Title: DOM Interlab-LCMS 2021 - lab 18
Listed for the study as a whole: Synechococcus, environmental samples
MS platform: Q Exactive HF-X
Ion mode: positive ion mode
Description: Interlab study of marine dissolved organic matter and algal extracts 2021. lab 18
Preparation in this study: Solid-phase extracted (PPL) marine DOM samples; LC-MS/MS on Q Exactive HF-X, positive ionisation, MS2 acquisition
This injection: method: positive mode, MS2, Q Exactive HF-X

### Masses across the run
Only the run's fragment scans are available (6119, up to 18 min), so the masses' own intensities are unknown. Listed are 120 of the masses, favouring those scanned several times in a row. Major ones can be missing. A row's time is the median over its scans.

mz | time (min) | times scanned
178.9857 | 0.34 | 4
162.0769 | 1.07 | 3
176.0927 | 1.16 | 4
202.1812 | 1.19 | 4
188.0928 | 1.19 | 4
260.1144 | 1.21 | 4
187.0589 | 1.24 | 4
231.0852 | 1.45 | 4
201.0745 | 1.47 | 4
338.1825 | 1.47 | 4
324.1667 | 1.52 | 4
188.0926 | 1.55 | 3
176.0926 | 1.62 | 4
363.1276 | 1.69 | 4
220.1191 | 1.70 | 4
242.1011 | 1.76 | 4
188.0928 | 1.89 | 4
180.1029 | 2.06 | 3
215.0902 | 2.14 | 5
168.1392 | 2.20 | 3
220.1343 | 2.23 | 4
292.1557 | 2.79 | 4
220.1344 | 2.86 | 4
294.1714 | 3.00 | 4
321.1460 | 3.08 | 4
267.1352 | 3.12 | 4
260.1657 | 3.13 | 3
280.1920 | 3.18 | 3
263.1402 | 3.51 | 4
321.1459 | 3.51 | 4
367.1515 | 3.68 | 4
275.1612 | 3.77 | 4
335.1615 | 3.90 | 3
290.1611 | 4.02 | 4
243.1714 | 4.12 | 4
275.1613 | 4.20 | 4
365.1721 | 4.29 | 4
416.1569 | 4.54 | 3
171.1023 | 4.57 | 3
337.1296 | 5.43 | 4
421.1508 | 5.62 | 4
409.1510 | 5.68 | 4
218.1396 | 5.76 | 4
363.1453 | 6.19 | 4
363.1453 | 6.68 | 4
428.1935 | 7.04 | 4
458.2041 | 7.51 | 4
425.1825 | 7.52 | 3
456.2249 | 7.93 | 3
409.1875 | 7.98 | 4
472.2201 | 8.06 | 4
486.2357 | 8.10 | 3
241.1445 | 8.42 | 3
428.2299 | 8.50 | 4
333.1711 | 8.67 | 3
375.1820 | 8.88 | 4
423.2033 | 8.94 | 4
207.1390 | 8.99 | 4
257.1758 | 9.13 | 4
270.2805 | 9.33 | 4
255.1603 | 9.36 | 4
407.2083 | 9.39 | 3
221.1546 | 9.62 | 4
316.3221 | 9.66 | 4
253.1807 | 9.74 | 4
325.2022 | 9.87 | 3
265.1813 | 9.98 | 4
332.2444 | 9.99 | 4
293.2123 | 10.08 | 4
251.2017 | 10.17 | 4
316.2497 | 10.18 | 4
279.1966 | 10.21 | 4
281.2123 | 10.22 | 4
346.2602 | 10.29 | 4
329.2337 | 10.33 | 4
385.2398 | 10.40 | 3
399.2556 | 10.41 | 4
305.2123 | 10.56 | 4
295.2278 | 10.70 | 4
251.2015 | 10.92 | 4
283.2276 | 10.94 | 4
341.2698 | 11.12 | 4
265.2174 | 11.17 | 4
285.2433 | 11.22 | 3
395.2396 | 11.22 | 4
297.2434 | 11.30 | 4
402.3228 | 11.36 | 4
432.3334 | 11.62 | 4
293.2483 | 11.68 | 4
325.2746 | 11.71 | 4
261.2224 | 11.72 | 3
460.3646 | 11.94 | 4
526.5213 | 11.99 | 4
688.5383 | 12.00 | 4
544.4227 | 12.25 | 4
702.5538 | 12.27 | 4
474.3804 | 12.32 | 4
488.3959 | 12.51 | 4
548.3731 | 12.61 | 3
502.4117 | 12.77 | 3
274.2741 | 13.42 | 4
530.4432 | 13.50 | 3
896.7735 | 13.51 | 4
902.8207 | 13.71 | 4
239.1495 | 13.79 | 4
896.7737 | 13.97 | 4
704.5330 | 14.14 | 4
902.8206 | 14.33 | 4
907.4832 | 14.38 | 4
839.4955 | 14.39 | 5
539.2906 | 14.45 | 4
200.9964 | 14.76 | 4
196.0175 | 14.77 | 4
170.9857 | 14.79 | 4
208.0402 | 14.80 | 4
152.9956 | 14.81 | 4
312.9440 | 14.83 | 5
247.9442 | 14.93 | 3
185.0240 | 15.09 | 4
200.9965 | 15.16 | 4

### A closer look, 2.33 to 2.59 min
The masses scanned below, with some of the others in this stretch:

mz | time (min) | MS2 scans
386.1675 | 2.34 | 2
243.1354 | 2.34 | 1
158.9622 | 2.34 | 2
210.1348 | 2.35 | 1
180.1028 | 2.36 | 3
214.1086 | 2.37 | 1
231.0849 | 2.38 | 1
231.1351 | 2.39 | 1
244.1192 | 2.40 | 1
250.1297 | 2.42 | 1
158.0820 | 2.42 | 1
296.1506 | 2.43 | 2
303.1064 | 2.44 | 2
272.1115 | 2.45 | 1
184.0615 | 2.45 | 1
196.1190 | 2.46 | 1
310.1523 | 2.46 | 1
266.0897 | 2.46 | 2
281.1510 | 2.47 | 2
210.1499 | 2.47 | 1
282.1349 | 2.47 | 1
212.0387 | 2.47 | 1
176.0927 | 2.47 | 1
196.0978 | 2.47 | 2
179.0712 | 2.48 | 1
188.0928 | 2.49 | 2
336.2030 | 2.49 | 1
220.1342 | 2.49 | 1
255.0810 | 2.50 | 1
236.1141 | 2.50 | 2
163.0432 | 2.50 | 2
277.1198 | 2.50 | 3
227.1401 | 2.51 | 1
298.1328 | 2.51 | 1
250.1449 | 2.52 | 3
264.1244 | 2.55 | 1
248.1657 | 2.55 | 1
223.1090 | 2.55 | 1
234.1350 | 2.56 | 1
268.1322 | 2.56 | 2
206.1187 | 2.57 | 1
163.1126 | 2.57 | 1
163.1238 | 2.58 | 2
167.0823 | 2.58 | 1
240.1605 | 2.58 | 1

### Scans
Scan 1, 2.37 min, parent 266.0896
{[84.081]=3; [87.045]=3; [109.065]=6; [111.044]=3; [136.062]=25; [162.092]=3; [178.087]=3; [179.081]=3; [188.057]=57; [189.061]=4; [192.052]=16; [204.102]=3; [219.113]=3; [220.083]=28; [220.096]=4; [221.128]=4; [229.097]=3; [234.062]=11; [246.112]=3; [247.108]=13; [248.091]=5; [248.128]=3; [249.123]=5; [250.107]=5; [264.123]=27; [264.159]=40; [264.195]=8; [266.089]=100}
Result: Tentative composition C10H12N5O4+. (p = 0.54).
Assigned peaks: 266.089 = C10H12N5O4+ (precursor); 234.062 = C9H8N5O3+ loss of CH4O; 220.083 = C9H10N5O2+ loss of CH2O2; 192.052 = C7H6N5O2+ loss of C3H6O2; 188.057 = C8H6N5O+ loss of C2H6O3; 179.081 = C9H11N2O2+ loss of CHN3O2; 136.062 = C5H6N5+ loss of C5H6O4; 111.044 = C6H7O2+ loss of C4H5N5O2; 109.065 = C7H9O+ loss of C3H3N5O3; 87.045 = C4H7O2+ loss of C6H5N5O2

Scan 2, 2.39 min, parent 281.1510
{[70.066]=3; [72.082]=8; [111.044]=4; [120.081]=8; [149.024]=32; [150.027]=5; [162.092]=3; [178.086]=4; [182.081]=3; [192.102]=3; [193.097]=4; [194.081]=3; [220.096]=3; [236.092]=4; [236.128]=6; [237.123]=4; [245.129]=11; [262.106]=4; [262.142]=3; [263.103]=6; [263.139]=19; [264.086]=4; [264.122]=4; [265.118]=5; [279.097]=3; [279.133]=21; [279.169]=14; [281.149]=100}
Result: Composition C14H21N2O4+; not identified further. (p = 0.96).
Assigned peaks: 281.149 = C14H21N2O4+ (precursor); 265.118 = C13H17N2O4+ loss of CH4; 263.139 = C14H19N2O3+ loss of H2O; 245.129 = C14H17N2O2+ loss of 2 H2O; 237.123 = C12H17N2O3+ loss of C2H4O; 236.128 = C13H18NO3+ loss of CH3NO; 236.092 = C12H14NO4+ loss of C2H7N; 194.081 = C10H12NO3+ loss of C4H9NO; 193.097 = C10H13N2O2+ loss of C4H8O2; 192.102 = C11H14NO2+ loss of C3H7NO2; 182.081 = C9H12NO3+ loss of C5H9NO; 178.086 = C10H12NO2+ loss of C4H9NO2; 162.092 = C10H12NO+ loss of C4H9NO3; 149.024 = C8H5O3+ loss of C6H16N2O; 120.081 = C8H10N+ loss of C6H11NO4; 111.044 = C6H7O2+ loss of C8H14N2O2; 72.082 = C4H10N+; 70.066 = C4H8N+

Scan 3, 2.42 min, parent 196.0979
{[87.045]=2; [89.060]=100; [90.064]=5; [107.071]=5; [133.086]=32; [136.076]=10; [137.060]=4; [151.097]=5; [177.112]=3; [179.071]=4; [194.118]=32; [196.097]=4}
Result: Composition C10H14NO3+; not identified further. (p = 1.00).
Assigned peaks: 196.097 = C10H14NO3+ (precursor); 136.076 = C8H10NO+ loss of C2H4O2; 107.071 = C4H11O3+ loss of C6H3N; 89.060 = C4H9O2+ loss of C6H5NO

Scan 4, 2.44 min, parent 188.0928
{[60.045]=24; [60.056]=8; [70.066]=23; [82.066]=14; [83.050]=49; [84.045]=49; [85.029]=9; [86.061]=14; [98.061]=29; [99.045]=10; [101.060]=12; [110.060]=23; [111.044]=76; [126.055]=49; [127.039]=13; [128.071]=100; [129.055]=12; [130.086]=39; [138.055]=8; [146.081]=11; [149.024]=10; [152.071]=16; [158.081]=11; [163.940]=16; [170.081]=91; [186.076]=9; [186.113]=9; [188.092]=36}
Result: Composition C8H14NO4+; not identified further. Possibly formed in the source. (p = 1.00).
Assigned peaks: 188.092 = C8H14NO4+ (precursor); 170.081 = C8H12NO3+ loss of H2O; 158.081 = C7H12NO3+ loss of CH2O; 152.071 = C8H10NO2+ loss of 2 H2O; 146.081 = C6H12NO3+ loss of C2H2O; 138.055 = C7H8NO2+; 130.086 = C6H12NO2+ loss of C2H2O2; 129.055 = C6H9O3+ loss of C2H5NO; 128.071 = C6H10NO2+ loss of C2H4O2; 127.039 = C6H7O3+ loss of C2H7NO; 126.055 = C6H8NO2+ loss of C2H6O2; 111.044 = C6H7O2+ loss of C2H7NO2; 110.060 = C6H8NO+ loss of C2H6O3; 101.060 = C5H9O2+ loss of C3H5NO2; 99.045 = C5H7O2+ loss of C3H7NO2; 98.061 = C5H8NO+ loss of C3H6O3; 86.061 = C4H8NO+ loss of C4H6O3; 85.029 = C4H5O2+ loss of C4H9NO2; 84.045 = C4H6NO+ loss of C4H8O3; 83.050 = C5H7O+ loss of C3H7NO3; 82.066 = C5H8N+ loss of C3H6O4; 70.066 = C4H8N+ loss of C4H6O4; 60.045 = C2H6NO+ loss of C6H8O3

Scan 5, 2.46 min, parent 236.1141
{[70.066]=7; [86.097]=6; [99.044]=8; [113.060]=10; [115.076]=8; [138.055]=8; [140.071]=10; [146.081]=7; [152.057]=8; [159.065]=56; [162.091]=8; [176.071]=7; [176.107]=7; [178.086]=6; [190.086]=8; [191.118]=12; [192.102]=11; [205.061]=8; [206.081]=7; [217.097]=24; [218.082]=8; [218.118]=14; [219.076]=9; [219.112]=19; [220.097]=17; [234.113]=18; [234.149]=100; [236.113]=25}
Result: Composition C9H18NO6+; not identified further. A better scan would help confirm this.

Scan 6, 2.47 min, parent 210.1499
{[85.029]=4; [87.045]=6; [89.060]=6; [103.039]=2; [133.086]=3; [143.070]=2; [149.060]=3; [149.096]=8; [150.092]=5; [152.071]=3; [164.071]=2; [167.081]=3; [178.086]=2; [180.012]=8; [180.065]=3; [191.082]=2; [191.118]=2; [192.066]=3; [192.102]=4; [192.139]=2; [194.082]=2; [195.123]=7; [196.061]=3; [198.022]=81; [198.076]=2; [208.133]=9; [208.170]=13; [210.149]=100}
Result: Tentative composition C12H20NO2+.

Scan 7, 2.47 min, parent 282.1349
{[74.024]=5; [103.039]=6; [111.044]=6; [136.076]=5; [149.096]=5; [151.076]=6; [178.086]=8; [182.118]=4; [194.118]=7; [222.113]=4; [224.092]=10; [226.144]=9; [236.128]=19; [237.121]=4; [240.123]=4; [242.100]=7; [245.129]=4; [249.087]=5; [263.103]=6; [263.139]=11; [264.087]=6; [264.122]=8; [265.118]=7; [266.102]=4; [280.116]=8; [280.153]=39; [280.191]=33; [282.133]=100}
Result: Likely formula C14H19NO5 ([M+H]+, ion C14H20NO5+).

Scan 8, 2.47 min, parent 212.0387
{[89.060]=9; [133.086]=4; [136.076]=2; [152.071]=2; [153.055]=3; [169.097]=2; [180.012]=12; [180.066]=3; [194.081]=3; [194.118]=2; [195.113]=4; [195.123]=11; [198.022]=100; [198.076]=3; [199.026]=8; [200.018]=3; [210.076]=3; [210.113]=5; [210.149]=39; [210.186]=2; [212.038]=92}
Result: Tentative composition C9H10NO3S+. (p = 0.54).
Assigned peaks: 212.038 = C9H10NO3S+ (precursor); 198.022 = C8H8NO3S+ loss of CH2; 180.012 = C8H6NO2S+ loss of CH4O

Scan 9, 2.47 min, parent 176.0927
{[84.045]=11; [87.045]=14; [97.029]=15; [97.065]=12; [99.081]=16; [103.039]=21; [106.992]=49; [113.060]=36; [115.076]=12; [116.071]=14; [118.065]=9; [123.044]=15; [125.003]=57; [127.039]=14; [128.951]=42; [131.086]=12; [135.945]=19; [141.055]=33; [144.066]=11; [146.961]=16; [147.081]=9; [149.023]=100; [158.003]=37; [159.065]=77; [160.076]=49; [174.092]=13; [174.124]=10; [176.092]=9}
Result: Tentative composition C7H14NO4+.

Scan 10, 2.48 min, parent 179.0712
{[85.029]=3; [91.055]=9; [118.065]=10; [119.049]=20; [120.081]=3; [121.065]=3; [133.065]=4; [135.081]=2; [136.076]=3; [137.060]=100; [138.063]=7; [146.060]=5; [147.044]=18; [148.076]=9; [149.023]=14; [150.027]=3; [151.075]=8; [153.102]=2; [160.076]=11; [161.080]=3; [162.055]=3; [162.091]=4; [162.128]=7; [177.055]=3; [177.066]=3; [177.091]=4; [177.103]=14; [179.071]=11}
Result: Likely formula C10H10O3 ([M+H]+, ion C10H11O3+). (p = 0.78).
Assigned peaks: 179.071 = C10H11O3+ (precursor); 151.075 = C9H11O2+ loss of CO; 149.023 = C8H5O3+ loss of C2H6; 147.044 = C9H7O2+ loss of CH4O; 137.060 = C8H9O2+ loss of C2H2O; 133.065 = C9H9O+ loss of CH2O2; 119.049 = C8H7O+ loss of C2H4O2; 91.055 = C7H7+ loss of C3H4O3

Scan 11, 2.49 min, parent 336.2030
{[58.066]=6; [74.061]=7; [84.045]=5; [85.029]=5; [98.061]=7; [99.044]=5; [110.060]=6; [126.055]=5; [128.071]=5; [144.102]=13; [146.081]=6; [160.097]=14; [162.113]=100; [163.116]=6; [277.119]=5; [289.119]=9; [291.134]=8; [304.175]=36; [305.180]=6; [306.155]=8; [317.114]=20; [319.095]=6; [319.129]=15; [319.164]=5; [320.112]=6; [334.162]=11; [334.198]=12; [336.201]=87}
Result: Precursor loses CH4O to 304.175. Fragments with one fitting formula: 146.081 C6H12NO3+, 99.044 C5H7O2+, 98.061 C5H8NO+, 74.061 C3H8NO+, 58.066 C3H8N+. Formula candidates: C15H30NO7+, score 0.40.

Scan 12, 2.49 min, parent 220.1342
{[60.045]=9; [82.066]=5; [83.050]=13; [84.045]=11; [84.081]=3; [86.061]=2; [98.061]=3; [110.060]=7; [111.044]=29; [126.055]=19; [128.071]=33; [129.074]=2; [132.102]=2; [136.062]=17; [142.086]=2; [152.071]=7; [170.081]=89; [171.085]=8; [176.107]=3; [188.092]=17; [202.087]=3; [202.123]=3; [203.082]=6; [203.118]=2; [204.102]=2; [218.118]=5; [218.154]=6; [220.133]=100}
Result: Likely formula C13H17NO2 ([M+H]+, ion C13H18NO2+).

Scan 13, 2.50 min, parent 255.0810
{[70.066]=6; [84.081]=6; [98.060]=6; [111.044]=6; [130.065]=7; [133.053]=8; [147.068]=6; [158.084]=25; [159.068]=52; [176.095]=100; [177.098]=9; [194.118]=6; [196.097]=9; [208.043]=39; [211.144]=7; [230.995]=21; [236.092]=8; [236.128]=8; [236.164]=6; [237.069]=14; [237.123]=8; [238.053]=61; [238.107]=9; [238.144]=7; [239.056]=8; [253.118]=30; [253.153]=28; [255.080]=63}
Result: Likely formula C11H14N2O3S ([M+H]+, ion C11H15N2O3S+). (p = 0.84).
Assigned peaks: 255.080 = C11H15N2O3S+ (precursor); 238.053 = C11H12NO3S+ loss of NH3; 237.069 = C11H13N2O2S+ loss of H2O; 208.043 = C10H10NO2S+ loss of CH5NO; 196.097 = C10H14NO3+ loss of CHNS; 176.095 = C10H12N2O+•; 159.068 = C10H9NO+•; 158.084 = C10H10N2+•; 130.065 = C9H8N+ loss of C2H7NO3S; 111.044 = C6H7O2+ loss of C5H8N2OS; 98.060 = C5H8NO+ loss of C6H7NO2S; 84.081 = C5H10N+ loss of C6H5NO3S; 70.066 = C4H8N+ loss of C7H7NO3S

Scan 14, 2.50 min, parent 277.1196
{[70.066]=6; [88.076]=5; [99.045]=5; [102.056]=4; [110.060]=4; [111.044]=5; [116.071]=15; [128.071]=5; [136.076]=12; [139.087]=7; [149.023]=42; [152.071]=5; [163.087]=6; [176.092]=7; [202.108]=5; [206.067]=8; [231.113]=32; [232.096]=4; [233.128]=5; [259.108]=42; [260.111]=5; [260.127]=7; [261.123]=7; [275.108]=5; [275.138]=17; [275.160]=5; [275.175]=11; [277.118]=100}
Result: Composition C14H17N2O4+; not identified further. (p = 0.99).
Assigned peaks: 277.118 = C14H17N2O4+ (precursor); 259.108 = C14H15N2O3+ loss of H2O; 233.128 = C13H17N2O2+ loss of CO2; 232.096 = C13H14NO3+ loss of CH3NO; 231.113 = C13H15N2O2+ loss of CH2O2; 163.087 = C9H11N2O+ loss of C5H6O3; 152.071 = C8H10NO2+ loss of C6H7NO2; 149.023 = C8H5O3+ loss of C6H12N2O; 139.087 = C7H11N2O+ loss of C7H6O3; 136.076 = C8H10NO+ loss of C6H7NO3; 128.071 = C6H10NO2+ loss of C8H7NO2; 116.071 = C5H10NO2+ loss of C9H7NO2; 111.044 = C6H7O2+ loss of C8H10N2O2; 110.060 = C6H8NO+ loss of C8H9NO3; 102.056 = C4H8NO2+ loss of C10H9NO2; 99.045 = C5H7O2+ loss of C9H10N2O2; 88.076 = C4H10NO+ loss of C10H7NO3; 70.066 = C4H8N+

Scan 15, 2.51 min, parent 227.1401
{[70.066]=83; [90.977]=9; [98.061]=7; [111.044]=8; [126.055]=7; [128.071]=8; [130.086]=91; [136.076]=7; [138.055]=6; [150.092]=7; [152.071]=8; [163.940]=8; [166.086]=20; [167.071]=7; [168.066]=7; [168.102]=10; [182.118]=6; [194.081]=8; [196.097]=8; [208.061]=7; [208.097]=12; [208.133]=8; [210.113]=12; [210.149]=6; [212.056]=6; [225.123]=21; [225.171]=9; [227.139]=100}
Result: Likely formula C11H18N2O3 ([M+H]+, ion C11H19N2O3+). (p = 0.78).
Assigned peaks: 227.139 = C11H19N2O3+ (precursor); 210.113 = C11H16NO3+ loss of NH3; 196.097 = C10H14NO3+ loss of CH5N; 182.118 = C10H16NO2+ loss of CH3NO; 168.102 = C9H14NO2+ loss of C2H5NO; 168.066 = C8H10NO3+ loss of C3H9N; 167.071 = C9H11O3+ loss of C2H8N2; 166.086 = C9H12NO2+ loss of C2H7NO; 152.071 = C8H10NO2+ loss of C3H9NO; 150.092 = C9H12NO+ loss of C2H7NO2; 138.055 = C7H8NO2+ loss of C4H11NO; 136.076 = C8H10NO+ loss of C3H9NO2; 130.086 = C6H12NO2+ loss of C5H7NO; 128.071 = C6H10NO2+ loss of C5H9NO; 126.055 = C6H8NO2+ loss of C5H11NO; 111.044 = C6H7O2+ loss of C5H12N2O; 98.061 = C5H8NO+ loss of C6H11NO2; 70.066 = C4H8N+ loss of C7H11NO3

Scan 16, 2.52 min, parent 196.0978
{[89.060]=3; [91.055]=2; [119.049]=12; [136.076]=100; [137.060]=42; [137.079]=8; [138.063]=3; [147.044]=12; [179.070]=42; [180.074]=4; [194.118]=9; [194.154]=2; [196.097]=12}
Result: Neutral formula C10H13NO3 ([M+H]+); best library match Tyrosine methyl ester, SMILES COC(=O)C(N)Cc1ccc(O)cc1.
Assigned peaks: 196.097 = C10H14NO3+ (precursor); 179.070 = C10H11O3+ loss of NH3; 147.044 = C9H7O2+; 137.060 = C8H9O2+ loss of C2H5NO; 136.076 = C8H10NO+ tyrosine immonium; 119.049 = C8H7O+ loss of C2H7NO2; 91.055 = C7H7+ benzyl/tropylium

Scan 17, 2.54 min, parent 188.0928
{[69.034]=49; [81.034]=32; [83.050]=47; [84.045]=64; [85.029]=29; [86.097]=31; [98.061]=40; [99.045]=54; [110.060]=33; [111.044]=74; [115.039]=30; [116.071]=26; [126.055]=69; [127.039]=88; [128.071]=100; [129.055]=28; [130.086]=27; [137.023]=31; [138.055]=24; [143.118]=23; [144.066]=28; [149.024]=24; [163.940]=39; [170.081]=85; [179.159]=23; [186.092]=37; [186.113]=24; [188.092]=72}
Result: Composition C8H14NO4+; not identified further. (p = 1.00).
Assigned peaks: 188.092 = C8H14NO4+ (precursor); 170.081 = C8H12NO3+ loss of H2O; 144.066 = C6H10NO3+ loss of C2H4O; 138.055 = C7H8NO2+; 130.086 = C6H12NO2+ loss of C2H2O2; 129.055 = C6H9O3+ loss of C2H5NO; 128.071 = C6H10NO2+ loss of C2H4O2; 127.039 = C6H7O3+ loss of C2H7NO; 126.055 = C6H8NO2+ loss of C2H6O2; 116.071 = C5H10NO2+ loss of C3H4O2; 115.039 = C5H7O3+ loss of C3H7NO; 111.044 = C6H7O2+ loss of C2H7NO2; 110.060 = C6H8NO+ loss of C2H6O3; 99.045 = C5H7O2+ loss of C3H7NO2; 98.061 = C5H8NO+ loss of C3H6O3; 86.097 = C5H12N+ loss of C3H2O4; 85.029 = C4H5O2+ loss of C4H9NO2; 84.045 = C4H6NO+ loss of C4H8O3; 83.050 = C5H7O+ loss of C3H7NO3; 81.034 = C5H5O+ loss of C3H9NO3; 69.034 = C4H5O+ loss of C4H9NO3

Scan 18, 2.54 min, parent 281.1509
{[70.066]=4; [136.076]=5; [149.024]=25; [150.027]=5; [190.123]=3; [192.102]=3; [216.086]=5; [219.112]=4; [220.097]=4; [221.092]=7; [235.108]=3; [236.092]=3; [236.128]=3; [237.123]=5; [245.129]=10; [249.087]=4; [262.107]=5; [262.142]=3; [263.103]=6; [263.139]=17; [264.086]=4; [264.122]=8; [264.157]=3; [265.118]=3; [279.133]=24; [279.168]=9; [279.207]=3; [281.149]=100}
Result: Tentative composition C14H21N2O4+. (p = 0.75).
Assigned peaks: 281.149 = C14H21N2O4+ (precursor); 265.118 = C13H17N2O4+ loss of CH4; 264.122 = C14H18NO4+ loss of NH3; 263.139 = C14H19N2O3+ loss of H2O; 245.129 = C14H17N2O2+ loss of 2 H2O; 237.123 = C12H17N2O3+ loss of C2H4O; 236.128 = C13H18NO3+ loss of CH3NO; 236.092 = C12H14NO4+ loss of C2H7N; 235.108 = C12H15N2O3+ loss of C2H6O; 221.092 = C11H13N2O3+ loss of C3H8O; 220.097 = C12H14NO3+ loss of C2H7NO; 219.112 = C12H15N2O2+ loss of C2H6O2; 192.102 = C11H14NO2+ loss of C3H7NO2; 190.123 = C12H16NO+ loss of C2H5NO3; 149.024 = C8H5O3+ loss of C6H16N2O; 136.076 = C8H10NO+ loss of C6H11NO3; 70.066 = C4H8N+

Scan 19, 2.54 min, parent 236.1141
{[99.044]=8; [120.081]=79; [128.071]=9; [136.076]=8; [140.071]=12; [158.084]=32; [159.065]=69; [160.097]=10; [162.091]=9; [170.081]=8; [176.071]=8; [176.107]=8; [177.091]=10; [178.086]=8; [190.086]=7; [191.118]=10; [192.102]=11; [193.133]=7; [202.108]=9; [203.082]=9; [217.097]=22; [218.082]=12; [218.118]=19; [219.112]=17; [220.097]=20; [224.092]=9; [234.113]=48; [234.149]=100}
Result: Composition C9H18NO6+; not identified further. A better scan would help confirm this.

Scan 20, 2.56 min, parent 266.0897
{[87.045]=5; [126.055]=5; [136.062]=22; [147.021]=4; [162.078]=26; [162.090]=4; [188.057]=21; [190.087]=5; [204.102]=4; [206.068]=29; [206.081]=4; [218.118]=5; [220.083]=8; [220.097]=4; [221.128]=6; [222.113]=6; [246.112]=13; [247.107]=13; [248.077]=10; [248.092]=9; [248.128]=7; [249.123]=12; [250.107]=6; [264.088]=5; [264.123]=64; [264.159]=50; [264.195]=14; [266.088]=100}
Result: Tentative composition C10H12N5O4+.

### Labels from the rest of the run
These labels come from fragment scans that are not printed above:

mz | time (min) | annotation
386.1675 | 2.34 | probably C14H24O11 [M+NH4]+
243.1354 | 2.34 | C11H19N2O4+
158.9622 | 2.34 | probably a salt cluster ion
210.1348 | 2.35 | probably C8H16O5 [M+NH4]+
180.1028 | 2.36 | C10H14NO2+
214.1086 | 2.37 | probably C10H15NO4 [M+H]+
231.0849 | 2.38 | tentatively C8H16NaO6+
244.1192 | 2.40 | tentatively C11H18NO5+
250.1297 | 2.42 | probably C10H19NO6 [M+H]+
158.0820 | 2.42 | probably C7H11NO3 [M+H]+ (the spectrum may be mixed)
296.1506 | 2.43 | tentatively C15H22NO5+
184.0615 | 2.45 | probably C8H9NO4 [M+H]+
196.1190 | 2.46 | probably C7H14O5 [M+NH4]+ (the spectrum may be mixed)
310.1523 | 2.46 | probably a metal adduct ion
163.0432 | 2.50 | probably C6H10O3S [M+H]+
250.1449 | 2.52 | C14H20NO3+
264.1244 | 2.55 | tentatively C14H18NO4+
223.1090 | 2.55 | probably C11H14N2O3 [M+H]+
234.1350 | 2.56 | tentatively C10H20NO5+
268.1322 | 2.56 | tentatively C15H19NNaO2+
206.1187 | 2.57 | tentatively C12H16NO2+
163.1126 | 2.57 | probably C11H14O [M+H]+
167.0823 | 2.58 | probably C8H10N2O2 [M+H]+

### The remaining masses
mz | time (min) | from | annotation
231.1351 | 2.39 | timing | probably [M+NH4]+ of the molecule that gives 214.1086 (C10H15NO4)
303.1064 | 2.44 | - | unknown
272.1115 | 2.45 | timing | probably [M+Na]+ of the molecule that gives 250.1297 (C10H19NO6)
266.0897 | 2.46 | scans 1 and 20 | tentatively C10H12N5O4+
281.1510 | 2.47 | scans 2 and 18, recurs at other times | C14H21N2O4+ (perhaps background, or a peak's tail)
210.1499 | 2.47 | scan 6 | tentatively C12H20NO2+
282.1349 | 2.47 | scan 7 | probably C14H19NO5 [M+H]+
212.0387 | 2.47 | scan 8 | tentatively C9H10NO3S+
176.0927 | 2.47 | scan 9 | tentatively C7H14NO4+
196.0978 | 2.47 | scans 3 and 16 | putatively Tyrosine methyl ester, C10H13NO3 [M+H]+
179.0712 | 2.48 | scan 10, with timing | probably [M+H-NH3]+ of the molecule that gives 196.0978 (putatively Tyrosine methyl ester)
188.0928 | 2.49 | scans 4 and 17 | C8H14NO4+
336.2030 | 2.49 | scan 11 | unknown
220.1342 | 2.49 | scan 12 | probably C13H17NO2 [M+H]+
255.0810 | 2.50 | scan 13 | probably C11H14N2O3S [M+H]+
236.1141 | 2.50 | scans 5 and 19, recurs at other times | probably C9H18NO6+ (perhaps background, or a peak's tail)
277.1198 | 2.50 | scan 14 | C14H17N2O4+
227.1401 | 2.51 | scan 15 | probably C11H18N2O3 [M+H]+
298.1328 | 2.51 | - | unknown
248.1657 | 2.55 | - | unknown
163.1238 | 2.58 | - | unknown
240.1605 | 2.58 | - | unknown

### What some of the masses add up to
- At 2.37 min, 2 masses probably come from one molecule, C10H15NO4: 214.1086 [M+H]+ and 231.1351 [M+NH4]+.
- At 2.42 min, 2 masses probably come from one molecule, C10H19NO6: 250.1297 [M+H]+ and 272.1115 [M+Na]+.
- At 2.47 min, 2 masses probably come from one molecule, putatively Tyrosine methyl ester (C10H13NO3): 196.0978 [M+H]+ and 179.0712 [M+H-NH3]+.